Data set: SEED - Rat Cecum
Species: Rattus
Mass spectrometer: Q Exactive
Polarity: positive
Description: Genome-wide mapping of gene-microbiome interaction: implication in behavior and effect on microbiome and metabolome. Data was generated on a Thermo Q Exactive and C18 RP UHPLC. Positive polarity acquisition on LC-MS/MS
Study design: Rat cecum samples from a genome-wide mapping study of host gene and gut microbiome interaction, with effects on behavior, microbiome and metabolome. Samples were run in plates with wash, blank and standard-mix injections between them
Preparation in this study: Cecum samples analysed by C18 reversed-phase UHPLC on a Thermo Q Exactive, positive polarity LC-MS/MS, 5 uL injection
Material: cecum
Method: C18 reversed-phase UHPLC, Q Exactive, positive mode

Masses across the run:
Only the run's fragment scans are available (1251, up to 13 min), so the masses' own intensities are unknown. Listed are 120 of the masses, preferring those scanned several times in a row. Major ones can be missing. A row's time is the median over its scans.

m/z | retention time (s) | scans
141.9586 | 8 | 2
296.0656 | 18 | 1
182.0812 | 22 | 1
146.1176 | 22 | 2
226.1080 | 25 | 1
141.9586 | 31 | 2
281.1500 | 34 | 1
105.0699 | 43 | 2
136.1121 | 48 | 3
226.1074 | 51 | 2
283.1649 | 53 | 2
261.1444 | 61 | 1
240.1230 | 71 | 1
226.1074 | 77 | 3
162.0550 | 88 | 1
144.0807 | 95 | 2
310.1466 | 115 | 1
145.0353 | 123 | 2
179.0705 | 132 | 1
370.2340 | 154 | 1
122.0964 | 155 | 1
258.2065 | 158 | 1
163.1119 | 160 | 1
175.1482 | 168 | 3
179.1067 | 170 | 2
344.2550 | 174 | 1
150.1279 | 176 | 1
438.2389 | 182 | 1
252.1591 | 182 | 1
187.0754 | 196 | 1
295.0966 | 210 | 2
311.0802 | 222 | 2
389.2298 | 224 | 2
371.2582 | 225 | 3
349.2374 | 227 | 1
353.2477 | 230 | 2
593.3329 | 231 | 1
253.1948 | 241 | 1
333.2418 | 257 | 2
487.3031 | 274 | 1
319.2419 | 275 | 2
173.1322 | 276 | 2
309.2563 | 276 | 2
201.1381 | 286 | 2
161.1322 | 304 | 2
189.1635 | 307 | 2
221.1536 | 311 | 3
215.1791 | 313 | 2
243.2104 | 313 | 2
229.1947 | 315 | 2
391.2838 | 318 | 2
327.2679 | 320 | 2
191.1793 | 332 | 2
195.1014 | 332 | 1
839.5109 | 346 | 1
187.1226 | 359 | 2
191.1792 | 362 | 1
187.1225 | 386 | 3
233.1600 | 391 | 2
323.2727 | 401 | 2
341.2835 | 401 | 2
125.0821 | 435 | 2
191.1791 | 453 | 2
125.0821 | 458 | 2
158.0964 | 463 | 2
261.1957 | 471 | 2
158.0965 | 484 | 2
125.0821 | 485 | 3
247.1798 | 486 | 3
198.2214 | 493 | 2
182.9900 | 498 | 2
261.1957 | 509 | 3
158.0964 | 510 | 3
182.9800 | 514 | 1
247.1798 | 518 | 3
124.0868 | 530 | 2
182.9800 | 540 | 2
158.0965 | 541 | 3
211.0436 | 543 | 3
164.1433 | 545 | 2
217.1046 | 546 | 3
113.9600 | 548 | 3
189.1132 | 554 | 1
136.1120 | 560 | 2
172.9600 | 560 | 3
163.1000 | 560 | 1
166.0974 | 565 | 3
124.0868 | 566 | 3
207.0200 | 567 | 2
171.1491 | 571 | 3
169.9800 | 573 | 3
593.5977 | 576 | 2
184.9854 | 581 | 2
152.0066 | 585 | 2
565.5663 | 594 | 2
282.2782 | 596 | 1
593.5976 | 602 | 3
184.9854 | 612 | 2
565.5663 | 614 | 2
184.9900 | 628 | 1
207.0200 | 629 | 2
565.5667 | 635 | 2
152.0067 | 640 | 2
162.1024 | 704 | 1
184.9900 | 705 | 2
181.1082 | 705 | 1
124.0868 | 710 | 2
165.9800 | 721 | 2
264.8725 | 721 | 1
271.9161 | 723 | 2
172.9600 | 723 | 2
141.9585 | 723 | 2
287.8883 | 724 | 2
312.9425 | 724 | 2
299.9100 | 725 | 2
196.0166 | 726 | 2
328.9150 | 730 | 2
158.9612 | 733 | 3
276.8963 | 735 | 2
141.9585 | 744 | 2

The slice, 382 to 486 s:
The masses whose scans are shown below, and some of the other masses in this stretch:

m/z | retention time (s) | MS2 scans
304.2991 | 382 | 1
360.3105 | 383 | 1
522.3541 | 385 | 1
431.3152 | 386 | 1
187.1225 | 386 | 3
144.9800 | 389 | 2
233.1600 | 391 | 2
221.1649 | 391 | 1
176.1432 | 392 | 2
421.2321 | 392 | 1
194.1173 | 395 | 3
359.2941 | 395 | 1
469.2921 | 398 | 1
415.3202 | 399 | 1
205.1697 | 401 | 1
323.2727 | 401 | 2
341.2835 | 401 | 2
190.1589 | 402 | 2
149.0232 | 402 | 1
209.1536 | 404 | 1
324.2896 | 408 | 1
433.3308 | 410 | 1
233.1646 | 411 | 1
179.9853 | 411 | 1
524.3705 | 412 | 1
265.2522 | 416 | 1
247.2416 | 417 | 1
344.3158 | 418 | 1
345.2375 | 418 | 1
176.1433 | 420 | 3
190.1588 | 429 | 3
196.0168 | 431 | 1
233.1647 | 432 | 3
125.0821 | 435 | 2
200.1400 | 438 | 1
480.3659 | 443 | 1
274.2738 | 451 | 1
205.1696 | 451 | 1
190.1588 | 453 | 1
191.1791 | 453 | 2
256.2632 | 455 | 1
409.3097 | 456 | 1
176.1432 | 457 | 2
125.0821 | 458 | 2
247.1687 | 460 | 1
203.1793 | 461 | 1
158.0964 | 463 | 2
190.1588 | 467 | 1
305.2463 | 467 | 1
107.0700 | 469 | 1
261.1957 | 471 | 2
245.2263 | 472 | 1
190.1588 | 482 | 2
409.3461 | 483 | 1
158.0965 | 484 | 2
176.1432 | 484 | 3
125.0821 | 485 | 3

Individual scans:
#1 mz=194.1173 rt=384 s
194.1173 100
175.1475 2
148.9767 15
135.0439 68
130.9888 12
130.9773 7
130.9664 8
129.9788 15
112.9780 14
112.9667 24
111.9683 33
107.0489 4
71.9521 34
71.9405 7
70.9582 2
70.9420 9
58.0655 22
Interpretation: C11H16NO2+; most likely C11H16NO2 as [M]+. No structure assigned.

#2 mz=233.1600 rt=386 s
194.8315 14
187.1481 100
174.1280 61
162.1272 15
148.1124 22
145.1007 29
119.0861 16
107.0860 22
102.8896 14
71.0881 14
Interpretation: Unknown.

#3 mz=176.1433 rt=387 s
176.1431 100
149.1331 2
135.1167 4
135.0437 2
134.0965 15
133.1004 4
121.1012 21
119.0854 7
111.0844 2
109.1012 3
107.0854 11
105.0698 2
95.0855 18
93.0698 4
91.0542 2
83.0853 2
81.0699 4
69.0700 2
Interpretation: Composition C12H18N+; not identified further. Estimated probability 0.99.
Peaks:
  176.1431: precursor
  149.1331: C11H17+ (loss of HCN)
  135.1167: C10H15+ (loss of C2H3N)
  134.0965: C9H12N+ (loss of C3H6)
  133.1004: C10H13+ (loss of C2H5N)
  121.1012: C9H13+ (loss of C3H5N)
  119.0854: C9H11+ (loss of C3H7N)
  109.1012: C8H13+ (loss of C4H5N)
  107.0854: C8H11+ (loss of C4H7N)
  105.0698: C8H9+ (loss of C4H9N)
  95.0855: C7H11+ (loss of C5H7N)
  93.0698: C7H9+ (loss of C5H9N)
  91.0542: C7H7+ (loss of C5H11N)
  83.0853: C6H11+ (loss of C6H7N)
  81.0699: C6H9+ (loss of C6H9N)
  69.0700: C5H9+ (loss of C7H9N)

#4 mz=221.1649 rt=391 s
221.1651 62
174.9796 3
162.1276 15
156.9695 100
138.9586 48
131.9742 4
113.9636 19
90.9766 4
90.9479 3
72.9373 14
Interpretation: Likely inorganic or metal-containing ion. Estimated probability 0.80.

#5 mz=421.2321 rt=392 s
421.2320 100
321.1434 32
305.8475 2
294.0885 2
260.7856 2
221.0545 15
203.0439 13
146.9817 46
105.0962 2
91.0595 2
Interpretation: C18H39NaO7P+; most likely C18H39O7P as [M+Na]+. No structure assigned. Estimated probability 1.00. Likely class: Organic phosphoric acids and derivatives.
Chance of each structure for C18H39O7P [M+Na]+:
  Tri(butoxyethyl)phosphate, CCCCOCCOP(=O)(OCCOCCCC)OCCOCCCC 17%
  not listed 83%
Peaks:
  421.2320: precursor
  321.1434: C12H27NaO6P+ (loss of C6H12O)
  221.0545: C6H15NaO5P+
  203.0439: C6H13NaO4P+
  146.9817: C2H5NaO4P+

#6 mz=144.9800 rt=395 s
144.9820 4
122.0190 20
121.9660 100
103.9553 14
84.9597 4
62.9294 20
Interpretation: Likely inorganic or metal-containing ion. Estimated probability 0.80.

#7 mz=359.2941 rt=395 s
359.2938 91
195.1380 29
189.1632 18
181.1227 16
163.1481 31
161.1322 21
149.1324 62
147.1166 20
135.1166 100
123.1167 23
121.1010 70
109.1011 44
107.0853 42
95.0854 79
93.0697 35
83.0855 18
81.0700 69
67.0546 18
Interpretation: C24H40O3, seen as [M+H-H2O]+. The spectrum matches Lithocholic acid, CC(CCC(=O)O)C1CCC2C3CCC4CC(O)CCC4(C)C3CCC12C (MSI level 2). Belongs to Lipids and lipid-like molecules / Steroids and steroid derivatives.
Peaks:
  359.2938: precursor
  195.1380: C12H19O2+ (loss of C12H20)
  189.1632: C14H21+ (loss of C10H18O2)
  181.1227: C11H17O2+ (loss of C13H22)
  163.1481: C12H19+ (loss of C12H20O2)
  161.1322: C12H17+ (loss of C12H22O2)
  149.1324: C11H17+
  147.1166: C11H15+
  135.1166: C10H15+
  123.1167: C9H15+
  121.1010: C9H13+
  109.1011: C8H13+
  107.0853: C8H11+
  95.0854: C7H11+
  93.0697: C7H9+
  83.0855: C6H11+
  81.0700: C6H9+
  67.0546: C5H7+

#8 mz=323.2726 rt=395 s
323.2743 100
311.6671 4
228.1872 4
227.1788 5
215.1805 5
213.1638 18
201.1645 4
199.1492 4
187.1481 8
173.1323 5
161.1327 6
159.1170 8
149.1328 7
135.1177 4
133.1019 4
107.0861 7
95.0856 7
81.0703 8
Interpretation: Composition C24H35+; not identified further. Estimated probability 0.94.
Peaks:
  323.2743: precursor
  228.1872: C17H24+•
  227.1788: C17H23+ (loss of C7H12)
  213.1638: C16H21+ (loss of C8H14)
  201.1645: C15H21+ (loss of C9H14)
  187.1481: C14H19+ (loss of C10H16)
  173.1323: C13H17+ (loss of C11H18)
  161.1327: C12H17+ (loss of C12H18)
  159.1170: C12H15+ (loss of C12H20)
  149.1328: C11H17+ (loss of C13H18)
  135.1177: C10H15+ (loss of C14H20)
  133.1019: C10H13+ (loss of C14H22)
  107.0861: C8H11+
  95.0856: C7H11+
  81.0703: C6H9+

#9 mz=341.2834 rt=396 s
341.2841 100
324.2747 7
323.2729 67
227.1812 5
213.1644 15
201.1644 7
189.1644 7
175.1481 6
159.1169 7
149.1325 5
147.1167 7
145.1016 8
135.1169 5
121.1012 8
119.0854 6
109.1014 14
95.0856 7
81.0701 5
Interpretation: Composition C24H37O+; not identified further. Estimated probability 1.00. Likely class: Steroids and steroid derivatives.
Peaks:
  341.2841: precursor
  323.2729: C24H35+ (loss of H2O)
  213.1644: C16H21+ (loss of C8H16O)
  201.1644: C15H21+ (loss of C9H16O)
  189.1644: C14H21+ (loss of C10H16O)
  175.1481: C13H19+ (loss of C11H18O)
  159.1169: C12H15+ (loss of C12H22O)
  149.1325: C11H17+ (loss of C13H20O)
  147.1167: C11H15+ (loss of C13H22O)
  145.1016: C11H13+ (loss of C13H24O)
  135.1169: C10H15+
  121.1012: C9H13+
  119.0854: C9H11+
  109.1014: C8H13+
  95.0856: C7H11+
  81.0701: C6H9+

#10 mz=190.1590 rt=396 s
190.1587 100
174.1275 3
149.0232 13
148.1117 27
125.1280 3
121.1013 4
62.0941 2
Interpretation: Composition C13H20N+; not identified further. Estimated probability 1.00.
Peaks:
  190.1587: precursor
  174.1275: C12H16N+ (loss of CH4)
  148.1117: C10H14N+ (loss of C3H6)
  121.1013: C9H13+ (loss of C4H7N)

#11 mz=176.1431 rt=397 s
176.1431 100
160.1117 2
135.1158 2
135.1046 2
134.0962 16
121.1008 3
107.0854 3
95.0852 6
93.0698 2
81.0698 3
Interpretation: Composition C12H18N+; not identified further. Estimated probability 0.99.
Peaks:
  176.1431: precursor
  160.1117: C11H14N+ (loss of CH4)
  135.1158: C10H15+ (loss of C2H3N)
  135.1046: C9H13N+•
  134.0962: C9H12N+ (loss of C3H6)
  121.1008: C9H13+ (loss of C3H5N)
  107.0854: C8H11+ (loss of C4H7N)
  95.0852: C7H11+ (loss of C5H7N)
  93.0698: C7H9+ (loss of C5H9N)
  81.0698: C6H9+ (loss of C6H9N)

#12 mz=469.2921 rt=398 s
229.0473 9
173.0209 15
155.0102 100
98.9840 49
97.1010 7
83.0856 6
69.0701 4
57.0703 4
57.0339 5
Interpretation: [M+H]+ of LPG O-16:1, C22H45O8P. Estimated probability 0.93.
Peaks:
  229.0473: C6H14O7P+
  173.0209: C3H10O6P+
  155.0102: C3H8O5P+
  98.9840: H4O4P+
  97.1010: C7H13+
  83.0856: C6H11+
  69.0701: C5H9+
  57.0703: C4H9+
  57.0339: C3H5O+

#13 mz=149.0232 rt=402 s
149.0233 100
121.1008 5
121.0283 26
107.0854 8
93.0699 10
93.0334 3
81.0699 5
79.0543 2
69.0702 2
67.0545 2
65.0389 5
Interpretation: Composition C8H5O3+; not identified further. Estimated probability 1.00.
Peaks:
  149.0233: precursor
  121.0283: C7H5O2+ (loss of CO)
  93.0334: C6H5O+ (loss of C2O2)
  65.0389: C5H5+ (loss of C3O3)

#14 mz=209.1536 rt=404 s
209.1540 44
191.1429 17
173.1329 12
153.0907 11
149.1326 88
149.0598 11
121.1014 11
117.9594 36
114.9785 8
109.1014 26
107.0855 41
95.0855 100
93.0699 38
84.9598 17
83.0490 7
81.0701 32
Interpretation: Composition C13H21O2+; not identified further. Estimated probability 1.00.
Peaks:
  209.1540: precursor
  191.1429: C13H19O+ (loss of H2O)
  173.1329: C13H17+ (loss of 2 H2O)
  153.0907: C9H13O2+ (loss of C4H8)
  149.1326: C11H17+ (loss of C2H4O2)
  121.1014: C9H13+ (loss of C4H8O2)
  109.1014: C8H13+ (loss of C5H8O2)
  107.0855: C8H11+ (loss of C5H10O2)
  95.0855: C7H11+ (loss of C6H10O2)
  93.0699: C7H9+ (loss of C6H12O2)
  83.0490: C5H7O+ (loss of C8H14O)
  81.0701: C6H9+ (loss of C7H12O2)

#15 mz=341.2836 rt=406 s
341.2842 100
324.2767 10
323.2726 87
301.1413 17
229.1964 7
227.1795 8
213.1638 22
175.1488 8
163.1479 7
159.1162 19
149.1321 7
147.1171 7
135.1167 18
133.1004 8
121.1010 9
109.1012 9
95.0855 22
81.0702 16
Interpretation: Composition C24H37O+; not identified further. Estimated probability 1.00.
Peaks:
  341.2842: precursor
  323.2726: C24H35+ (loss of H2O)
  227.1795: C17H23+ (loss of C7H14O)
  213.1638: C16H21+ (loss of C8H16O)
  175.1488: C13H19+ (loss of C11H18O)
  163.1479: C12H19+ (loss of C12H18O)
  159.1162: C12H15+ (loss of C12H22O)
  149.1321: C11H17+ (loss of C13H20O)
  147.1171: C11H15+ (loss of C13H22O)
  135.1167: C10H15+
  133.1004: C10H13+
  121.1010: C9H13+
  109.1012: C8H13+
  95.0855: C7H11+
  81.0702: C6H9+

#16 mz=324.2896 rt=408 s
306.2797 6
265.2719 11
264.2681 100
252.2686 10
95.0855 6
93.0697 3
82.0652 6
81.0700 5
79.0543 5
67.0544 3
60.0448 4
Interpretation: [M+H-H2O]+ of Cer 18:1;O2/2:0, C20H39NO3; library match, given at the level the spectrum supports.
Peaks:
  306.2797: C20H36NO+ (loss of H2O)
  264.2681: C18H34N+ (loss of C2H4O2)
  252.2686: C17H34N+ (loss of C3H4O2)
  95.0855: C7H11+
  93.0697: C7H9+
  81.0700: C6H9+
  79.0543: C6H7+
  67.0544: C5H7+
  60.0448: C2H6NO+

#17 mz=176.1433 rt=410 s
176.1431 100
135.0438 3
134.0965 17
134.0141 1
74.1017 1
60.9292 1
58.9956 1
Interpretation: Composition C12H18N+; not identified further. Estimated probability 0.94.
Peaks:
  176.1431: precursor
  134.0965: C9H12N+ (loss of C3H6)

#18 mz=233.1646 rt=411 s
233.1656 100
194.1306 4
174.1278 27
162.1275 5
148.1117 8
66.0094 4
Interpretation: Composition C14H21N2O+; not identified further. Estimated probability 0.98.
Peaks:
  233.1656: precursor
  174.1278: C12H16N+ (loss of C2H5NO)
  162.1275: C11H16N+ (loss of C3H5NO)
  148.1117: C10H14N+ (loss of C4H7NO)
  66.0094: C4H2O+•

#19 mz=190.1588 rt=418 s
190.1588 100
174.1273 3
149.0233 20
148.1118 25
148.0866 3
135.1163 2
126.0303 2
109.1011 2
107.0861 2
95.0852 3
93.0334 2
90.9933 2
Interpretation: Composition C13H20N+; not identified further. Estimated probability 1.00.
Chance of each structure for C13H19N [M+H]+:
  3,3-dimethyl-6-propan-2-yl-1,2-dihydroindole, CC(C)c1ccc2c(c1)NCC2(C)C 4%
  2-methyl-8-propan-2-yl-1,2,3,4-tetrahydroquinoline, CC1CCc2cccc(C(C)C)c2N1 4%
  3,3-dimethyl-7-propan-2-yl-1,2-dihydroindole, CC(C)c1cccc2c1NCC2(C)C 4%
  not listed 88%
Peaks:
  190.1588: precursor
  174.1273: C12H16N+ (loss of CH4)
  148.1118: C10H14N+ (loss of C3H6)
  135.1163: C10H15+ (loss of C3H5N)
  109.1011: C8H13+ (loss of C5H7N)
  107.0861: C8H11+ (loss of C5H9N)
  95.0852: C7H11+ (loss of C6H9N)

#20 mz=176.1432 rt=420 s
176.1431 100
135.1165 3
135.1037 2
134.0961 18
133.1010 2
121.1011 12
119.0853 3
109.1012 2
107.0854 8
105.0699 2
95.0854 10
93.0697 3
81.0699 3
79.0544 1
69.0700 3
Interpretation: Composition C12H18N+; not identified further. Estimated probability 0.99.
Peaks:
  176.1431: precursor
  135.1165: C10H15+ (loss of C2H3N)
  134.0961: C9H12N+ (loss of C3H6)
  133.1010: C10H13+ (loss of C2H5N)
  121.1011: C9H13+ (loss of C3H5N)
  119.0853: C9H11+ (loss of C3H7N)
  109.1012: C8H13+ (loss of C4H5N)
  107.0854: C8H11+ (loss of C4H7N)
  105.0699: C8H9+ (loss of C4H9N)
  95.0854: C7H11+ (loss of C5H7N)
  93.0697: C7H9+ (loss of C5H9N)
  81.0699: C6H9+ (loss of C6H9N)
  79.0544: C6H7+ (loss of C6H11N)
  69.0700: C5H9+ (loss of C7H9N)

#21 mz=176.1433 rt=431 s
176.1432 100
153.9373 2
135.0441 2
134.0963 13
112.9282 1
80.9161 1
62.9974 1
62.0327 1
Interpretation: Composition C12H18N+; not identified further. Estimated probability 0.99.
Peaks:
  176.1432: precursor
  134.0963: C9H12N+ (loss of C3H6)

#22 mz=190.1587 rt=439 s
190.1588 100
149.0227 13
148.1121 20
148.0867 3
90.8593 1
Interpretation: Composition C13H20N+; not identified further. Estimated probability 1.00.
Peaks:
  190.1588: precursor
  148.1121: C10H14N+ (loss of C3H6)

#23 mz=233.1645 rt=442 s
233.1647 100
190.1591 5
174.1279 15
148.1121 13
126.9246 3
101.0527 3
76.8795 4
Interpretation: Composition C14H21N2O+; not identified further. Estimated probability 0.99.
Peaks:
  233.1647: precursor
  190.1591: C13H20N+ (loss of HNCO)
  174.1279: C12H16N+ (loss of C2H5NO)
  148.1121: C10H14N+ (loss of C4H7NO)

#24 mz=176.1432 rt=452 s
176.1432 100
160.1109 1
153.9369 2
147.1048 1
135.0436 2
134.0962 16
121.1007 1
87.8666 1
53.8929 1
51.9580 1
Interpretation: Composition C12H18N+; not identified further. Estimated probability 1.00.
Peaks:
  176.1432: precursor
  134.0962: C9H12N+ (loss of C3H6)
  121.1007: C9H13+ (loss of C3H5N)

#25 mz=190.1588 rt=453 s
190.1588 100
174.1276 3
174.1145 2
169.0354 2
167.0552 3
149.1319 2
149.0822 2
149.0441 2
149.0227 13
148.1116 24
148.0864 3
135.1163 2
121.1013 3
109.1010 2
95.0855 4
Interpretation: Composition C13H20N+; not identified further. Estimated probability 0.97.
Peaks:
  190.1588: precursor
  174.1276: C12H16N+ (loss of CH4)
  149.1319: C11H17+ (loss of C2H3N)
  148.1116: C10H14N+ (loss of C3H6)
  135.1163: C10H15+ (loss of C3H5N)
  121.1013: C9H13+ (loss of C4H7N)
  109.1010: C8H13+ (loss of C5H7N)
  95.0855: C7H11+ (loss of C6H9N)

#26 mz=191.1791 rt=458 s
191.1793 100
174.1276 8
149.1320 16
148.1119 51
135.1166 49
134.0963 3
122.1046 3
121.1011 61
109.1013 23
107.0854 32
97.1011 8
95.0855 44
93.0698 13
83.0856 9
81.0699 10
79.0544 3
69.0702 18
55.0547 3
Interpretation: Composition C14H23+; not identified further. Estimated probability 1.00.
Peaks:
  191.1793: precursor
  149.1320: C11H17+ (loss of C3H6)
  135.1166: C10H15+ (loss of C4H8)
  121.1011: C9H13+ (loss of C5H10)
  109.1013: C8H13+ (loss of C6H10)
  107.0854: C8H11+ (loss of C6H12)
  97.1011: C7H13+ (loss of C7H10)
  95.0855: C7H11+ (loss of C7H12)
  93.0698: C7H9+ (loss of C7H14)
  83.0856: C6H11+ (loss of C8H12)
  81.0699: C6H9+ (loss of C8H14)
  79.0544: C6H7+ (loss of C8H16)
  69.0702: C5H9+ (loss of C9H14)
  55.0547: C4H7+ (loss of C10H16)

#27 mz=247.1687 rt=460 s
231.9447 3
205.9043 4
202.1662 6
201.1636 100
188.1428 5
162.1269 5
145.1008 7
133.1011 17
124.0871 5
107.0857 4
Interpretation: C16H23O2+; most likely C16H22O2 as [M+H]+. No structure assigned. Estimated probability 0.91.
Chance of each structure for C16H22O2 [M+H]+:
  2-[4-[(1R,2R)-2-methylcyclohexyl]phenyl]propanoic acid, CC(C(=O)O)c1ccc(C2CCCCC2C)cc1 12%
  not listed 88%
Peaks:
  201.1636: C15H21+ (loss of CH2O2)
  145.1008: C11H13+ (loss of C5H10O2)
  133.1011: C10H13+ (loss of C6H10O2)

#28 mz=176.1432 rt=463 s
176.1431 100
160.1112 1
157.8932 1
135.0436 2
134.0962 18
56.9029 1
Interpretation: Composition C12H18N+; not identified further. Estimated probability 1.00.
Peaks:
  176.1431: precursor
  160.1112: C11H14N+ (loss of CH4)
  134.0962: C9H12N+ (loss of C3H6)

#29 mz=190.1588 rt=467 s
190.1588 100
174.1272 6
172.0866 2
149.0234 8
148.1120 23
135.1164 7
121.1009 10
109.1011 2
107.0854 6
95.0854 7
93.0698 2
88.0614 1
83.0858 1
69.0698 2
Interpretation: Composition C13H20N+; not identified further. Estimated probability 0.97.
Peaks:
  190.1588: precursor
  174.1272: C12H16N+ (loss of CH4)
  148.1120: C10H14N+ (loss of C3H6)
  135.1164: C10H15+ (loss of C3H5N)
  121.1009: C9H13+ (loss of C4H7N)
  109.1011: C8H13+ (loss of C5H7N)
  107.0854: C8H11+ (loss of C5H9N)
  95.0854: C7H11+ (loss of C6H9N)
  93.0698: C7H9+ (loss of C6H11N)
  83.0858: C6H11+ (loss of C7H9N)
  69.0698: C5H9+ (loss of C8H11N)

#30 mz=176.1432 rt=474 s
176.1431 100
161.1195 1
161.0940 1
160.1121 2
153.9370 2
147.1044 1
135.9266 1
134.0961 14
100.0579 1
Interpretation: Composition C12H18N+; not identified further. Estimated probability 1.00.
Peaks:
  176.1431: precursor
  161.1195: C11H15N+•
  160.1121: C11H14N+ (loss of CH4)
  134.0961: C9H12N+ (loss of C3H6)

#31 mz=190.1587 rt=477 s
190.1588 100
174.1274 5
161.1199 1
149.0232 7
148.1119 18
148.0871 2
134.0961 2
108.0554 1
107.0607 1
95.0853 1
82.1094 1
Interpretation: Composition C13H20N+; not identified further. Estimated probability 1.00.
Peaks:
  190.1588: precursor
  174.1274: C12H16N+ (loss of CH4)
  148.1119: C10H14N+ (loss of C3H6)
  134.0961: C9H12N+ (loss of C4H8)
  95.0853: C7H11+ (loss of C6H9N)

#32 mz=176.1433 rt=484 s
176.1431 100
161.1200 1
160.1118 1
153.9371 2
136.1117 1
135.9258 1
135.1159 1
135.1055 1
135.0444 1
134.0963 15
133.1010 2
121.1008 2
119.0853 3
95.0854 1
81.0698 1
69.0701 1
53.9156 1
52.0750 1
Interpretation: Composition C12H18N+; not identified further. Estimated probability 0.99.
Peaks:
  176.1431: precursor
  160.1118: C11H14N+ (loss of CH4)
  136.1117: C9H14N+ (loss of C3H4)
  135.1159: C10H15+ (loss of C2H3N)
  134.0963: C9H12N+ (loss of C3H6)
  133.1010: C10H13+ (loss of C2H5N)
  121.1008: C9H13+ (loss of C3H5N)
  119.0853: C9H11+ (loss of C3H7N)
  95.0854: C7H11+ (loss of C5H7N)
  81.0698: C6H9+ (loss of C6H9N)
  69.0701: C5H9+ (loss of C7H9N)

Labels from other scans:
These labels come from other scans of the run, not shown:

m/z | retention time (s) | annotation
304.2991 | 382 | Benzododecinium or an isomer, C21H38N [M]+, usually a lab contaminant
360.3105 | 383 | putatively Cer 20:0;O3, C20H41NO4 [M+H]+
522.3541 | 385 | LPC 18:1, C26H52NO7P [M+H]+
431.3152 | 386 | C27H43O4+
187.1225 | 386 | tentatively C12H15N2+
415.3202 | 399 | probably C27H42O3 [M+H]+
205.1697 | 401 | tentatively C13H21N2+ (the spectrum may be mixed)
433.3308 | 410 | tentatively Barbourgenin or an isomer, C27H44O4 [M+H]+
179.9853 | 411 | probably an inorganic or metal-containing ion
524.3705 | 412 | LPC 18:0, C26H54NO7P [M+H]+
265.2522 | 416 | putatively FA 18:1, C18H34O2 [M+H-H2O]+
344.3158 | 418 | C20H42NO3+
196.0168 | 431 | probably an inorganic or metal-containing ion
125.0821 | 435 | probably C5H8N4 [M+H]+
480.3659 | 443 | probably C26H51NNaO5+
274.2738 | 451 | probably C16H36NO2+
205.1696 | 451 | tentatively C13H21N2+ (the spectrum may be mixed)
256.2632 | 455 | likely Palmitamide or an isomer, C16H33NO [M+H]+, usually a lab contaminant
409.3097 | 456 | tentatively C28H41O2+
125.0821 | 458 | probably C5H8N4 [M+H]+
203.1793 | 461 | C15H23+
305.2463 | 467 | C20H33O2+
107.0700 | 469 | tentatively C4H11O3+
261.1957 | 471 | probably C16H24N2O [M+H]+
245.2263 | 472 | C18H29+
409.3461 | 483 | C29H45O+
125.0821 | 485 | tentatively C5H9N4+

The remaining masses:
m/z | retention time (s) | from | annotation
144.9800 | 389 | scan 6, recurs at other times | probably an inorganic or metal-containing ion (perhaps background, or a peak's tail)
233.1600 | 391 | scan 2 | not assigned
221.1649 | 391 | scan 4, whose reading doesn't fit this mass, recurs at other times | not assigned (perhaps background, or a peak's tail)
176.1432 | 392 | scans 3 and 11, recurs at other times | C12H18N+ (perhaps background, or a peak's tail)
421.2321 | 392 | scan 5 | probably C18H39O7P [M+Na]+
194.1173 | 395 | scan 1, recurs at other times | probably C11H16NO2 [M]+ (perhaps background, or a peak's tail)
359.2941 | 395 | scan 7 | putatively Lithocholic acid, C24H40O3 [M+H-H2O]+
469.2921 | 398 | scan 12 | LPG O-16:1, C22H45O8P [M+H]+
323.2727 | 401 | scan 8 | C24H35+
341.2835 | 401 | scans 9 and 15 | C24H37O+
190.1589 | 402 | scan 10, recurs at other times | C13H20N+ (perhaps background, or a peak's tail)
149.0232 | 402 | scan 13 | C8H5O3+
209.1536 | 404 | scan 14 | C13H21O2+
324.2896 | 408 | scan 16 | putatively Cer 18:1;O2/2:0, C20H39NO3 [M+H-H2O]+
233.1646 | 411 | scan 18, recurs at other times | C14H21N2O+ (perhaps background, or a peak's tail)
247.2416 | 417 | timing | probably [M+H-2H2O]+ of the molecule that gives 265.2522 (putatively FA 18:1)
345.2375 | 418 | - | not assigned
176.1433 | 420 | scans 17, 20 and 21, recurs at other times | C12H18N+ (perhaps background, or a peak's tail)
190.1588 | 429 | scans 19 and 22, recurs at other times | C13H20N+ (perhaps background, or a peak's tail)
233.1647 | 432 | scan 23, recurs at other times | C14H21N2O+ (perhaps background, or a peak's tail)
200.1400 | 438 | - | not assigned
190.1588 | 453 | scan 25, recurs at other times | C13H20N+ (perhaps background, or a peak's tail)
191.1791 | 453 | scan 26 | C14H23+
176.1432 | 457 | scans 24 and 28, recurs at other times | C12H18N+ (perhaps background, or a peak's tail)
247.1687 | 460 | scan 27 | probably C16H22O2 [M+H]+
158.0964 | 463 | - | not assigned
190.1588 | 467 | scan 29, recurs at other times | C13H20N+ (perhaps background, or a peak's tail)
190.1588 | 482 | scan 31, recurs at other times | C13H20N+ (perhaps background, or a peak's tail)
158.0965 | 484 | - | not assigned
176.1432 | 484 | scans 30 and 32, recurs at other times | C12H18N+ (perhaps background, or a peak's tail)

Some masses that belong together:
- At 416 s, 2 masses probably come from one molecule, putatively FA 18:1 (C18H34O2): 265.2522 [M+H-H2O]+ and 247.2416 [M+H-2H2O]+.